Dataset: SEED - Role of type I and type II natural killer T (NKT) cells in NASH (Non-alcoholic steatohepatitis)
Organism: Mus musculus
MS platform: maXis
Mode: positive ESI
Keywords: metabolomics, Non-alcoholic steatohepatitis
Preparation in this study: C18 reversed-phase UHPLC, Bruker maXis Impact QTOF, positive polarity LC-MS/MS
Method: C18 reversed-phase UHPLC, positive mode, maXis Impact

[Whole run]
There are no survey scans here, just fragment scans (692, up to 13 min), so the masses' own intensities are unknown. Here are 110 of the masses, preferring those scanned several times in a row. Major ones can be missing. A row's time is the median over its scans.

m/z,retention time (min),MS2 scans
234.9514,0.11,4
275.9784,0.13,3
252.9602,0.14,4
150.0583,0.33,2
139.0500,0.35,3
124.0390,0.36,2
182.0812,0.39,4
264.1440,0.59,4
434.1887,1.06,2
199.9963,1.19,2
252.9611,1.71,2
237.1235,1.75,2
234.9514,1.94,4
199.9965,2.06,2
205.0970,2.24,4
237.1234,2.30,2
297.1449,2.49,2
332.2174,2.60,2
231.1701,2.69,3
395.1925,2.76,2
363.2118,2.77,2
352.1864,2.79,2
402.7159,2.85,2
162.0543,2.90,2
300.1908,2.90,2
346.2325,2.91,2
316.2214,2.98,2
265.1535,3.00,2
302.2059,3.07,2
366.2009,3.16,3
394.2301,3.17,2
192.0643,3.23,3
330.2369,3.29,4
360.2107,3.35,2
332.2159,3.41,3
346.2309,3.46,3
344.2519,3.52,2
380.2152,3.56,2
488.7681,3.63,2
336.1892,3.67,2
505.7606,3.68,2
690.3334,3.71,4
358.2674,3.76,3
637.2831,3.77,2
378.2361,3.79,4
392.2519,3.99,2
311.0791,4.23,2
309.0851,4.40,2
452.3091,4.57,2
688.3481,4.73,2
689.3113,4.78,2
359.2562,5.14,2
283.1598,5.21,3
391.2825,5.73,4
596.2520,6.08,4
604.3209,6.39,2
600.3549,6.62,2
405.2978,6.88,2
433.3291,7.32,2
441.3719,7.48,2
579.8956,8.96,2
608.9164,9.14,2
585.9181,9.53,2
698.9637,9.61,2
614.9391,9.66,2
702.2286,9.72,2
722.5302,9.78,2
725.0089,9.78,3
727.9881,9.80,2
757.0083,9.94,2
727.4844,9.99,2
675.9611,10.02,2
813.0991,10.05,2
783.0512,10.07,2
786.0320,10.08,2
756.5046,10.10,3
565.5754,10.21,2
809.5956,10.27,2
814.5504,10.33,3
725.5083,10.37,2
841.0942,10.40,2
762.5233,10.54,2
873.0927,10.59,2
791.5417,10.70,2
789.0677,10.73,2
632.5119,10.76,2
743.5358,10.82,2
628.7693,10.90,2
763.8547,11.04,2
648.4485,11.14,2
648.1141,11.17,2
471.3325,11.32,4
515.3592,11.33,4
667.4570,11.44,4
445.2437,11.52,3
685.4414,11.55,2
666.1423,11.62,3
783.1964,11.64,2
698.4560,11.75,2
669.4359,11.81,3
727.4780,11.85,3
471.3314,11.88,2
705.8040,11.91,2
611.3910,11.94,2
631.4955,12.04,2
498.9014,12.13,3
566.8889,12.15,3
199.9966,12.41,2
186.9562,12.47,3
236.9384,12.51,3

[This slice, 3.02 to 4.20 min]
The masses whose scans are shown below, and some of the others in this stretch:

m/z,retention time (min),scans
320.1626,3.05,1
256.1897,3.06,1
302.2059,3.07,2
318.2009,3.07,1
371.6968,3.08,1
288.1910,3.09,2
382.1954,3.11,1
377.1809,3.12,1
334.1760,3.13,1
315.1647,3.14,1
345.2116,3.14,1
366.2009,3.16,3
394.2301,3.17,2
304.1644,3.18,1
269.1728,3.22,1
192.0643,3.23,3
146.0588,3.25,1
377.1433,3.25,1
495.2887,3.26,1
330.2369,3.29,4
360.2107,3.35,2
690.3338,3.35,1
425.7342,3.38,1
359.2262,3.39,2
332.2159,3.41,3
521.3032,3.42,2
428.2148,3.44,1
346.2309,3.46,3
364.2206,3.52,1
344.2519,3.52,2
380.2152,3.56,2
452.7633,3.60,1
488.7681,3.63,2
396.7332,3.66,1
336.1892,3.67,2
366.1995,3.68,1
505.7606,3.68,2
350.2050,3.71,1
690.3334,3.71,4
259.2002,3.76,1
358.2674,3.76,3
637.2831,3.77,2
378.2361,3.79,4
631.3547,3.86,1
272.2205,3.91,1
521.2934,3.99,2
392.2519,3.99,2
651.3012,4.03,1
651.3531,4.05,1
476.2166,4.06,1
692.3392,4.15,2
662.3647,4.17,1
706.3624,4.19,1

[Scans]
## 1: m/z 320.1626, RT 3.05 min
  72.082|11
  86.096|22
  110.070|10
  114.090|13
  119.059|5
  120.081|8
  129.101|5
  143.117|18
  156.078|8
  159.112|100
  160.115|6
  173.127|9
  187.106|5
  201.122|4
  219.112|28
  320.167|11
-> C13H26N3O4S+; most likely C13H25N3O4S as [M+H]+. No structure assigned.
Annotated peaks:
  m/z 86.096 C5H12N+
  m/z 110.070 C5H8N3+
  m/z 114.090 C6H12NO+
  m/z 119.059 C7H7N2+
  m/z 120.081 C8H10N+
  m/z 129.101 C6H13N2O+
  m/z 143.117 C7H15N2O+
  m/z 159.112 C7H15N2O2+
  m/z 173.127 C8H17N2O2+
  m/z 187.106 C8H15N2O3+
  m/z 201.122 C9H17N2O3+
  m/z 219.112 C12H15N2O2+

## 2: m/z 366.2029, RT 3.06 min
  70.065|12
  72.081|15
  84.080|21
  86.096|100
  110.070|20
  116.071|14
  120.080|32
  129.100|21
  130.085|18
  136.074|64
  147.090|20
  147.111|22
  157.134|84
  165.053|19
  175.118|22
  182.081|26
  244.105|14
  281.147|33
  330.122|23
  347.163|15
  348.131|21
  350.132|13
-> C18H28N3O5+; most likely C18H27N3O5 as [M+H]+. No structure assigned.
Annotated peaks:
  m/z 70.065 C4H8N+
  m/z 72.081 C4H10N+
  m/z 84.080 C5H10N+
  m/z 86.096 C5H12N+
  m/z 110.070 C5H8N3+
  m/z 120.080 C8H10N+
  m/z 130.085 C6H12NO2+
  m/z 136.074 C8H10NO+
  m/z 147.090 C9H11N2+
  m/z 165.053 C9H9O3+
  m/z 182.081 C9H12NO3+
  m/z 244.105 C10H16N2O5+•
  m/z 281.147 C14H21N2O4+ loss of C4H7NO
Ranked candidates for C18H27N3O5 [M+H]+:
  6% Ala-Leu-Tyr, CC(C)CC(NC(=O)C(C)N)C(=O)NC(Cc1ccc(O)cc1)C(=O)O
  6% Leu-Ala-Tyr, CC(C)CC(N)C(=O)NC(C)C(=O)NC(Cc1ccc(O)cc1)C(=O)O
  5% Ile-Ala-Tyr, CCC(C)C(N)C(=O)NC(C)C(=O)NC(Cc1ccc(O)cc1)C(=O)O
  4% Ala-Ile-Tyr, CCC(C)C(NC(=O)C(C)N)C(=O)NC(Cc1ccc(O)cc1)C(=O)O
  79% something else

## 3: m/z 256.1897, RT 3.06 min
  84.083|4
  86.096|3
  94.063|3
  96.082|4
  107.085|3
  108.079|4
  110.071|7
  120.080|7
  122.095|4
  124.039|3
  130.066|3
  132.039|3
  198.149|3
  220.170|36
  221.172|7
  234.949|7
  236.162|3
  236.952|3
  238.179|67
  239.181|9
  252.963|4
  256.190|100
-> C14H26NO3+; most likely C14H25NO3 as [M+H]+. No structure assigned. This scan alone may not settle the call.
Annotated peaks:
  m/z 86.096 C5H12N+
  m/z 107.085 C8H11+
  m/z 120.080 C8H10N+
  m/z 122.095 C8H12N+
  m/z 124.039 C6H6NO2+
  m/z 198.149 C11H20NO2+ loss of C3H6O
  m/z 238.179 C14H24NO2+ loss of H2O
  m/z 256.190 C14H26NO3+ precursor

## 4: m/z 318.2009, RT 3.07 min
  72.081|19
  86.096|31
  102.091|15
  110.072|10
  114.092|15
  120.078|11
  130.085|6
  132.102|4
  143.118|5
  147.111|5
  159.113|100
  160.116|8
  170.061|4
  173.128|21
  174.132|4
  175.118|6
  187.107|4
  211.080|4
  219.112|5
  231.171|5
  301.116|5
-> C14H28N3O5+; most likely C14H27N3O5 as [M+H]+. No structure assigned. Likely class: Carboxylic acids and derivatives.
Annotated peaks:
  m/z 72.081 C4H10N+
  m/z 86.096 C5H12N+
  m/z 102.091 C5H12NO+
  m/z 114.092 C6H12NO+
  m/z 130.085 C6H12NO2+
  m/z 132.102 C6H14NO2+
  m/z 143.118 C7H15N2O+
  m/z 159.113 C7H15N2O2+
  m/z 173.128 C8H17N2O2+
  m/z 187.107 C8H15N2O3+
  m/z 219.112 C12H15N2O2+
Ranked candidates for C14H27N3O5 [M+H]+:
  20% Ser-Val-Ile, CCC(C)C(NC(=O)C(NC(=O)C(N)CO)C(C)C)C(=O)O
  15% Ser-Val-Leu, CC(C)CC(NC(=O)C(NC(=O)C(N)CO)C(C)C)C(=O)O
  7% Ser-Leu-Val, CC(C)CC(NC(=O)C(N)CO)C(=O)NC(C(=O)O)C(C)C
  58% something else

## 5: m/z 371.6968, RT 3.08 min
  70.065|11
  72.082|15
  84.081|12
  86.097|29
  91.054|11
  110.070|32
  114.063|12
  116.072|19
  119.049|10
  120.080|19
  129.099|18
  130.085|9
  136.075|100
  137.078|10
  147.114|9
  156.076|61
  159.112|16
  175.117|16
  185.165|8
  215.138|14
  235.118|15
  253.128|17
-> By mass alone: 120.080 C8H10N+, 110.070 C5H8N3+, 91.054 C7H7+, 86.097 C5H12N+, 84.081 C5H10N+, 70.065 C4H8N+. Often a marker: 120.080 (phenylalanine immonium), 110.070 (histidine immonium), 86.097 (leucine or isoleucine immonium); isomers are possible.

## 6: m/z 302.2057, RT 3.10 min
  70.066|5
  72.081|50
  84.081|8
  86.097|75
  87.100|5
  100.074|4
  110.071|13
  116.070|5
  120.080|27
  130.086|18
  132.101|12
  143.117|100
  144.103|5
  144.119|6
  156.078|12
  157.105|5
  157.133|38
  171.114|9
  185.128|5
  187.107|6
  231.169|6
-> C14H28N3O4+; most likely C14H27N3O4 as [M+H]+. No structure assigned.
Annotated peaks:
  m/z 72.081 C4H10N+
  m/z 84.081 C5H10N+
  m/z 86.097 C5H12N+
  m/z 110.071 C5H8N3+
  m/z 116.070 C5H10NO2+
  m/z 120.080 C8H10N+
  m/z 130.086 C6H12NO2+
  m/z 132.101 C6H14NO2+
  m/z 143.117 C7H15N2O+
  m/z 157.133 C8H17N2O+
  m/z 185.128 C9H17N2O2+
  m/z 187.107 C8H15N2O3+
  m/z 231.169 C11H23N2O3+ loss of C3H5NO
Ranked candidates for C14H27N3O4 [M+H]+:
  17% Ala-Val-Ile, CCC(C)C(NC(=O)C(NC(=O)C(C)N)C(C)C)C(=O)O
  12% Ala-Val-Leu, CC(C)CC(NC(=O)C(NC(=O)C(C)N)C(C)C)C(=O)O
  71% something else

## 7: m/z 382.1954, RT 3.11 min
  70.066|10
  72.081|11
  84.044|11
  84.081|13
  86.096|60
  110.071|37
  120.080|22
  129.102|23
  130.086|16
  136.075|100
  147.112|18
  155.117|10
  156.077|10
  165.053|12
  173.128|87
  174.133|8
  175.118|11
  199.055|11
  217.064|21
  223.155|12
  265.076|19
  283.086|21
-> [M+H]+ of C18H27N3O6; a weak lead is Leu-Tyr-Ser, CC(C)CC(N)C(=O)NC(Cc1ccc(O)cc1)C(=O)NC(CO)C(=O)O or something close to it.
Annotated peaks:
  m/z 72.081 C4H10N+
  m/z 84.044 C4H6NO+
  m/z 84.081 C5H10N+
  m/z 86.096 C5H12N+
  m/z 110.071 C5H8N3+
  m/z 120.080 C8H10N+
  m/z 129.102 C6H13N2O+
  m/z 130.086 C6H12NO2+
  m/z 136.075 C8H10NO+
  m/z 147.112 C6H15N2O2+
  m/z 155.117 C8H15N2O+
  m/z 156.077 C6H10N3O2+
  m/z 165.053 C9H9O3+
  m/z 173.128 C8H17N2O2+
  m/z 223.155 C13H21NO2+•

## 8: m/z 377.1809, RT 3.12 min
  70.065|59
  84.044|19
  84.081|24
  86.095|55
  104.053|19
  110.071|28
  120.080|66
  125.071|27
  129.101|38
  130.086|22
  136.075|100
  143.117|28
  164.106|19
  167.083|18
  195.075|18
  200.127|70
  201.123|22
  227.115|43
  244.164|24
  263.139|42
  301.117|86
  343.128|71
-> [M+H]+ of C18H24N4O5; a weak lead is Asn-Pro-Phe, NC(=O)CC(N)C(=O)N1CCCC1C(=O)NC(Cc1ccccc1)C(=O)O or something close to it. This scan alone may not settle the call.
Annotated peaks:
  m/z 70.065 C4H8N+
  m/z 84.044 C4H6NO+
  m/z 84.081 C5H10N+
  m/z 86.095 C5H12N+
  m/z 110.071 C5H8N3+
  m/z 120.080 C8H10N+
  m/z 125.071 C6H9N2O+
  m/z 129.101 C6H13N2O+
  m/z 130.086 C6H12NO2+
  m/z 136.075 C8H10NO+
  m/z 143.117 C7H15N2O+
  m/z 164.106 C10H14NO+
  m/z 195.075 C9H11N2O3+
  m/z 200.127 C10H18NO3+
  m/z 201.123 C9H17N2O3+
  m/z 227.115 C11H17NO4+•
  m/z 263.139 C14H19N2O3+
  m/z 301.117 C16H17N2O4+ loss of C2H8N2O

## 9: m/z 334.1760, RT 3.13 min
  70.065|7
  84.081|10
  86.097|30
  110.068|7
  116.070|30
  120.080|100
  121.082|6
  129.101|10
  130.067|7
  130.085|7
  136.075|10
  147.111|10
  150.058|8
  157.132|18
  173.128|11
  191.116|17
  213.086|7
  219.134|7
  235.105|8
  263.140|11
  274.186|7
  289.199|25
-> By mass alone: 120.080 C8H10N+, 116.070 C5H10NO2+, 86.097 C5H12N+, 84.081 C5H10N+, 70.065 C4H8N+. Often a marker: 120.080 (phenylalanine immonium), 86.097 (leucine or isoleucine immonium); isomers are possible. Tentative formulas, best first: C14H28N3O4S+ 0.27; C17H24N3O4+ 0.18.

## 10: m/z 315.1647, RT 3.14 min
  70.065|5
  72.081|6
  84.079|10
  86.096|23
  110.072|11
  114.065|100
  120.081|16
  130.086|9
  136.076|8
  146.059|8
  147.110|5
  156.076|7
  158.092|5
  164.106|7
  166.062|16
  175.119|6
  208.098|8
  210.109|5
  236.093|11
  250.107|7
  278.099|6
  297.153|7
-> Tentative formulas, best first: C13H23N4O5+ 0.57. If right, neutral C13H22N4O5, [M+H]+. If C13H23N4O5+: fragment formulas: 297.153 C13H21N4O4+, 175.119 C6H15N4O2+, 164.106 C10H14NO+, 158.092 C6H12N3O2+, 156.076 C6H10N3O2+, 146.059 C9H8NO+, 130.086 C6H12NO2+, 120.081 C8H10N+, 114.065 C4H8N3O+, 86.096 C5H12N+, 72.081 C4H10N+, 70.065 C4H8N+.

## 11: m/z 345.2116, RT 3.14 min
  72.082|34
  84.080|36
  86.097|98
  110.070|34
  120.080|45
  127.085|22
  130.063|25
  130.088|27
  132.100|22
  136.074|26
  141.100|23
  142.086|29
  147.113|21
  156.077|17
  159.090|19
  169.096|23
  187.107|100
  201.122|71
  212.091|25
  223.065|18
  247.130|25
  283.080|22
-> [M+H]+ of C15H28N4O5; a weak lead is Leu-Asn-Val, CC(C)CC(N)C(=O)NC(CC(N)=O)C(=O)NC(C(=O)O)C(C)C or something close to it.
Annotated peaks:
  m/z 84.080 C5H10N+
  m/z 86.097 C5H12N+
  m/z 110.070 C5H8N3+
  m/z 120.080 C8H10N+
  m/z 136.074 C6H8N4+•
  m/z 142.086 C7H12NO2+
  m/z 156.077 C6H10N3O2+
  m/z 159.090 C10H11N2+
  m/z 169.096 C8H13N2O2+
  m/z 187.107 C8H15N2O3+
  m/z 201.122 C9H17N2O3+
  m/z 212.091 C10H14NO4+
  m/z 247.130 C13H17N3O2+•

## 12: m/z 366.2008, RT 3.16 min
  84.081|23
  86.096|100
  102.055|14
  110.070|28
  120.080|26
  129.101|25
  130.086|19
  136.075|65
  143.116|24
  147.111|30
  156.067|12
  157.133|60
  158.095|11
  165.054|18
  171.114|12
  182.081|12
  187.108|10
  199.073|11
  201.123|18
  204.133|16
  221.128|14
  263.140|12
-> [M+H]+ of C18H27N3O5; a weak lead is Ala-Leu-Tyr, CC(C)CC(NC(=O)C(C)N)C(=O)NC(Cc1ccc(O)cc1)C(=O)O or something close to it.
Annotated peaks:
  m/z 86.096 C5H12N+
  m/z 102.055 C4H8NO2+
  m/z 110.070 C5H8N3+
  m/z 120.080 C8H10N+
  m/z 129.101 C6H13N2O+
  m/z 130.086 C6H12NO2+
  m/z 136.075 C8H10NO+
  m/z 143.116 C7H15N2O+
  m/z 147.111 C6H15N2O2+
  m/z 156.067 C10H8N2+•
  m/z 157.133 C8H17N2O+
  m/z 158.095 C11H12N+
  m/z 165.054 C9H9O3+
  m/z 182.081 C9H12NO3+
  m/z 187.108 C11H13N3+•
  m/z 199.073 C11H9N3O+•
  m/z 201.123 C9H17N2O3+
  m/z 204.133 C8H18N3O3+
  m/z 221.128 C12H17N2O2+
  m/z 263.140 C17H17N3+•
Ranked candidates for C18H27N3O5 [M+H]+:
  6% Ala-Leu-Tyr, CC(C)CC(NC(=O)C(C)N)C(=O)NC(Cc1ccc(O)cc1)C(=O)O
  6% Leu-Ala-Tyr, CC(C)CC(N)C(=O)NC(C)C(=O)NC(Cc1ccc(O)cc1)C(=O)O
  5% Ile-Ala-Tyr, CCC(C)C(N)C(=O)NC(C)C(=O)NC(Cc1ccc(O)cc1)C(=O)O
  4% Ala-Ile-Tyr, CCC(C)C(NC(=O)C(C)N)C(=O)NC(Cc1ccc(O)cc1)C(=O)O
  79% something else

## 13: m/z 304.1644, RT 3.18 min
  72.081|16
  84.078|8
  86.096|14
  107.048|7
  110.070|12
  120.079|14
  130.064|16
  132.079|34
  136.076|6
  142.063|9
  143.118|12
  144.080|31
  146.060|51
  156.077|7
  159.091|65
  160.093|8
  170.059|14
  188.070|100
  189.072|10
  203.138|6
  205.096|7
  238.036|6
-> [M+H]+ of C16H21N3O3; a weak lead is Val-trp, CC(C)C(N)C(=O)NC(Cc1c[nH]c2ccccc12)C(=O)O or something close to it. Likely class: Carboxylic acids and derivatives.
Annotated peaks:
  m/z 72.081 C4H10N+
  m/z 86.096 C5H12N+
  m/z 107.048 C7H7O+
  m/z 110.070 C5H8N3+
  m/z 130.064 C9H8N+
  m/z 132.079 C9H10N+
  m/z 136.076 C8H10NO+
  m/z 143.118 C7H15N2O+
  m/z 144.080 C10H10N+
  m/z 146.060 C9H8NO+
  m/z 156.077 C6H10N3O2+
  m/z 159.091 C10H11N2+
  m/z 170.059 C11H8NO+
  m/z 188.070 C11H10NO2+
  m/z 205.096 C11H13N2O2+ loss of C5H9NO

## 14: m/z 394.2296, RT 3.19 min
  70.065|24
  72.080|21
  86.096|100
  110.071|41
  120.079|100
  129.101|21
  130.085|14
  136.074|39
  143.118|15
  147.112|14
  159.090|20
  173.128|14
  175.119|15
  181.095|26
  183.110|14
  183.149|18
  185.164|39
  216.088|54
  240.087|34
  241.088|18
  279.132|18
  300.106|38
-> [M+H]+ of C20H31N3O5; a weak lead is Leu-Val-Tyr, CC(C)CC(N)C(=O)NC(C(=O)NC(Cc1ccc(O)cc1)C(=O)O)C(C)C or something close to it.
Annotated peaks:
  m/z 70.065 C4H8N+
  m/z 72.080 C4H10N+
  m/z 86.096 C5H12N+
  m/z 110.071 C5H8N3+
  m/z 120.079 C8H10N+
  m/z 129.101 C6H13N2O+
  m/z 130.085 C6H12NO2+
  m/z 136.074 C8H10NO+
  m/z 143.118 C7H15N2O+
  m/z 147.112 C6H15N2O2+
  m/z 159.090 C10H11N2+
  m/z 173.128 C8H17N2O2+
  m/z 181.095 C9H13N2O2+
  m/z 183.149 C10H19N2O+
  m/z 185.164 C10H21N2O+
  m/z 216.088 C12H12N2O2+•
  m/z 279.132 C14H19N2O4+

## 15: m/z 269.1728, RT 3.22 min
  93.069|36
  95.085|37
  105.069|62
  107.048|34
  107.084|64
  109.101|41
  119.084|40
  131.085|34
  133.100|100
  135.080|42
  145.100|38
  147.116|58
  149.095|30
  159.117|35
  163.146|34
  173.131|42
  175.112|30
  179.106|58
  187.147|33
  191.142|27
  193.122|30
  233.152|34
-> Composition C15H25O4+; not identified further. Likely class: Prenol lipids.
Annotated peaks:
  m/z 93.069 C7H9+
  m/z 95.085 C7H11+
  m/z 105.069 C8H9+
  m/z 107.048 C7H7O+
  m/z 107.084 C8H11+
  m/z 109.101 C8H13+
  m/z 119.084 C9H11+
  m/z 131.085 C10H11+
  m/z 133.100 C10H13+
  m/z 135.080 C9H11O+
  m/z 145.100 C11H13+
  m/z 147.116 C11H15+
  m/z 149.095 C10H13O+
  m/z 159.117 C12H15+
  m/z 173.131 C13H17+
  m/z 175.112 C12H15O+
  m/z 179.106 C11H15O2+ loss of C4H10O2
  m/z 187.147 C14H19+
  m/z 191.142 C13H19O+ loss of C2H6O3
  m/z 193.122 C12H17O2+ loss of C3H8O2
  m/z 233.152 C15H21O2+ loss of 2 H2O
Ranked candidates for C15H24O4 [M+H]+:
  6% Deoxydihydro-artemisinin, CC1CCC2C(C)C(O)OC3OC4(C)CCC1C32O4
  4% CC1CCC2C(C)COC3OC4(C)CCC1C32OO4
  90% something else

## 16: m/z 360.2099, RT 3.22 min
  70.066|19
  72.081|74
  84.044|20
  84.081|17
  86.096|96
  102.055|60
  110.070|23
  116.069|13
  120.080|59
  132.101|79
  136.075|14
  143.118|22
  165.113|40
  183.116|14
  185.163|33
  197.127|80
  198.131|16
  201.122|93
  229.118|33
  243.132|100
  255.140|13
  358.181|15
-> C16H30N3O6+; most likely C16H29N3O6 as [M+H]+. No structure assigned.
Annotated peaks:
  m/z 72.081 C4H10N+
  m/z 84.044 C4H6NO+
  m/z 84.081 C5H10N+
  m/z 86.096 C5H12N+
  m/z 102.055 C4H8NO2+
  m/z 110.070 C5H8N3+
  m/z 116.069 C5H10NO2+
  m/z 120.080 C8H10N+
  m/z 132.101 C6H14NO2+
  m/z 136.075 C8H10NO+
  m/z 143.118 C7H15N2O+
  m/z 183.116 C14H15+
  m/z 185.163 C10H21N2O+
  m/z 197.127 C10H17N2O2+
  m/z 201.122 C9H17N2O3+
  m/z 229.118 C10H17N2O4+
  m/z 243.132 C11H19N2O4+
Ranked candidates for C16H29N3O6 [M+H]+:
  11% Val-Glu-Leu, CC(C)CC(NC(=O)C(CCC(=O)O)NC(=O)C(N)C(C)C)C(=O)O
  6% Glu-Leu-Val, CC(C)CC(NC(=O)C(N)CCC(=O)O)C(=O)NC(C(=O)O)C(C)C
  6% Val-Glu-Ile, CCC(C)C(NC(=O)C(CCC(=O)O)NC(=O)C(N)C(C)C)C(=O)O
  4% Glu-Val-Leu, CC(C)CC(NC(=O)C(NC(=O)C(N)CCC(=O)O)C(C)C)C(=O)O
  3% Glu-Ile-Val, CCC(C)C(NC(=O)C(N)CCC(=O)O)C(=O)NC(C(=O)O)C(C)C
  70% something else

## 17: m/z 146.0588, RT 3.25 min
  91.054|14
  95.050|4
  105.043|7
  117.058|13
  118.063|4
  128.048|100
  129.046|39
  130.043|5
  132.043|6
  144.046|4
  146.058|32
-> Ion formula probably C9H8NO+. May be an in-source fragment.
Annotated peaks:
  m/z 91.054 C7H7+ loss of C2HNO
  m/z 128.048 C9H6N+ loss of H2O
  m/z 132.043 C8H6NO+ loss of CH2
  m/z 146.058 C9H8NO+ precursor

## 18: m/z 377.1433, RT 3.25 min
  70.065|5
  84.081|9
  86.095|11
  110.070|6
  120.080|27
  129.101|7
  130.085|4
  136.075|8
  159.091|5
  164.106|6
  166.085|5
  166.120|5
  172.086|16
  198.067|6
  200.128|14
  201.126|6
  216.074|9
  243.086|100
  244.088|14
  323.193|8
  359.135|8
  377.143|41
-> [M+H]+ of C17H20N4O6; best candidate, uncertain: Riboflavin, Cc1cc2nc3c(=O)[nH]c(=O)nc-3n(CC(O)C(O)C(O)CO)c2cc1C.
Annotated peaks:
  m/z 70.065 C4H8N+
  m/z 84.081 C5H10N+
  m/z 86.095 C5H12N+
  m/z 120.080 C8H10N+
  m/z 129.101 C6H13N2O+
  m/z 136.075 C8H10NO+
  m/z 159.091 C10H11N2+
  m/z 164.106 C10H14NO+
  m/z 166.085 C9H12NO2+
  m/z 172.086 C10H10N3+
  m/z 201.126 C14H17O+
  m/z 359.135 C17H19N4O5+ loss of H2O
  m/z 377.143 C17H21N4O6+ precursor
Ranked candidates for C17H20N4O6 [M+H]+:
  69% Riboflavin, Cc1cc2nc3c(=O)[nH]c(=O)nc-3n(CC(O)C(O)C(O)CO)c2cc1C
  8% Cc1cc2nc(-c3nnco3)c(=O)n(CC(O)C(O)C(O)CO)c2cc1C
  5% Cc1cc2nc3[nH]c(=O)n(CC(O)C(O)C(O)CO)c(=O)c3nc2cc1C
  3% Cc1cccc2c1nc1c(=O)n(C)c(=O)nc-1n2CC(O)C(O)C(O)CO
  15% something else

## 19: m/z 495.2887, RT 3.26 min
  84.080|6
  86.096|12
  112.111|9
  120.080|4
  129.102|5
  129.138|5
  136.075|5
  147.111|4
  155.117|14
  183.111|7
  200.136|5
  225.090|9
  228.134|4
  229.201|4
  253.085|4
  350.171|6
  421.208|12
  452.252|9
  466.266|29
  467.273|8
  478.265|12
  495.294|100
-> By mass alone: 155.117 C8H15N2O+, 136.075 C8H10NO+, 129.138 C7H17N2+, 129.102 C6H13N2O+, 120.080 C8H10N+, 112.111 C7H14N+, 86.096 C5H12N+, 84.080 C5H10N+. Often a marker: 136.075 (tyrosine immonium), 86.096 (leucine or isoleucine immonium), 84.080 (lysine or pipecolate immonium); isomers are possible. Tentative formulas, best first: C23H39N6O6+ 0.13.

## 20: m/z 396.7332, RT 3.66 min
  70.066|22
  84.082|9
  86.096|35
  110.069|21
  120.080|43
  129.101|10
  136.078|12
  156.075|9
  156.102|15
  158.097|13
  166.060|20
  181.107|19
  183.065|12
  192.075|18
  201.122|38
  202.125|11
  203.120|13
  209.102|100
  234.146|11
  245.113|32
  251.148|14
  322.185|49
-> By mass alone: 120.080 C8H10N+, 86.096 C5H12N+. Often a marker: 120.080 (phenylalanine immonium), 86.096 (leucine or isoleucine immonium); isomers are possible.

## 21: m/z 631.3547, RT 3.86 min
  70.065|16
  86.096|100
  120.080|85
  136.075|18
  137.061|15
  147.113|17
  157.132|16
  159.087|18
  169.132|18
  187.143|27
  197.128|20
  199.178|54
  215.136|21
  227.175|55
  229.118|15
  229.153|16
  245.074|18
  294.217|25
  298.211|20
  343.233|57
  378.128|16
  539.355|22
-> By mass alone: 120.080 C8H10N+, 86.096 C5H12N+, 70.065 C4H8N+. Often a marker: 120.080 (phenylalanine immonium), 86.096 (leucine or isoleucine immonium), 70.065 (proline immonium); isomers are possible.

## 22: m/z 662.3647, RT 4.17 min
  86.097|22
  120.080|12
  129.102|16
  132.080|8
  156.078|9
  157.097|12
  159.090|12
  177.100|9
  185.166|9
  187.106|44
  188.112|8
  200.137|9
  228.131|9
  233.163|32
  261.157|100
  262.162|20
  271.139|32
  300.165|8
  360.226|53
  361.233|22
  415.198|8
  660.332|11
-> By mass alone: 132.080 C9H10N+, 120.080 C8H10N+, 86.097 C5H12N+. Often a marker: 86.097 (leucine or isoleucine immonium); isomers are possible.

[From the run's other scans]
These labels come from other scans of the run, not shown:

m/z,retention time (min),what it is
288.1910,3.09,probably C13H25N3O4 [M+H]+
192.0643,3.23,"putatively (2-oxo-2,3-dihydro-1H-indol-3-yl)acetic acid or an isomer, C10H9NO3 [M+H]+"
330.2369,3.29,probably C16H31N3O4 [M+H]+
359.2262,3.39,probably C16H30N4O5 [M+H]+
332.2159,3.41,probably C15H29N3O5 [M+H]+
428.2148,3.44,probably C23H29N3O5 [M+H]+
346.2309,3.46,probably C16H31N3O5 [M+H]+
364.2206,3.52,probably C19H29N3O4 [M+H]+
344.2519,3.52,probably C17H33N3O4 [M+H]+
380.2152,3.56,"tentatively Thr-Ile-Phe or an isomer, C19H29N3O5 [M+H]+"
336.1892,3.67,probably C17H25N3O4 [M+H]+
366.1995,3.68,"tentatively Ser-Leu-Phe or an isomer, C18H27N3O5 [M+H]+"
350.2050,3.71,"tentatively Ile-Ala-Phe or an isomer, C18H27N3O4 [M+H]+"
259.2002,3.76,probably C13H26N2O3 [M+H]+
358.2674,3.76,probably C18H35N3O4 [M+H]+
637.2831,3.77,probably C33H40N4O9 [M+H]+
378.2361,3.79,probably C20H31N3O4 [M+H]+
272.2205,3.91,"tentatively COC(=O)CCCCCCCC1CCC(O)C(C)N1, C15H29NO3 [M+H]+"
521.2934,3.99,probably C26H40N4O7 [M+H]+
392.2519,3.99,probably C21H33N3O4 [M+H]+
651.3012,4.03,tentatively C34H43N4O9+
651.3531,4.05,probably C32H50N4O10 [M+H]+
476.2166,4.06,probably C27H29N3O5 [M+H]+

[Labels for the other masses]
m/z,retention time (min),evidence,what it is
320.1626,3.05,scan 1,probably C13H25N3O4S [M+H]+
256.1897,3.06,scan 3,probably C14H25NO3 [M+H]+
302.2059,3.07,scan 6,probably C14H27N3O4 [M+H]+
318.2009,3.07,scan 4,probably C14H27N3O5 [M+H]+
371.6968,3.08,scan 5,unknown
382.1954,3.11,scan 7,"tentatively Leu-Tyr-Ser or an isomer, C18H27N3O6 [M+H]+"
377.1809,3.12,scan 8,"tentatively Asn-Pro-Phe or an isomer, C18H24N4O5 [M+H]+"
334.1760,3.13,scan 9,unknown
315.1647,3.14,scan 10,unknown
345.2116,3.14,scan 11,"tentatively Leu-Asn-Val or an isomer, C15H28N4O5 [M+H]+"
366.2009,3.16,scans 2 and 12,"tentatively Ala-Leu-Tyr or an isomer, C18H27N3O5 [M+H]+"
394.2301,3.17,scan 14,"tentatively Leu-Val-Tyr or an isomer, C20H31N3O5 [M+H]+"
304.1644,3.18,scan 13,"tentatively Val-trp or an isomer, C16H21N3O3 [M+H]+"
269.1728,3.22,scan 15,C15H25O4+
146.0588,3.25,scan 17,tentatively C9H8NO+
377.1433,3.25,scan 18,"tentatively Riboflavin, C17H20N4O6 [M+H]+"
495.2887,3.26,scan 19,unknown
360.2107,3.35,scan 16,probably C16H29N3O6 [M+H]+
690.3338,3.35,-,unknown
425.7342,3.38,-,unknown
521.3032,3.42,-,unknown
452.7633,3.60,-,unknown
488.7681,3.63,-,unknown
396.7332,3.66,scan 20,unknown
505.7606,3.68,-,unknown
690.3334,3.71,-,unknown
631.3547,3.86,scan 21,unknown
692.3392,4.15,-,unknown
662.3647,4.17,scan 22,unknown
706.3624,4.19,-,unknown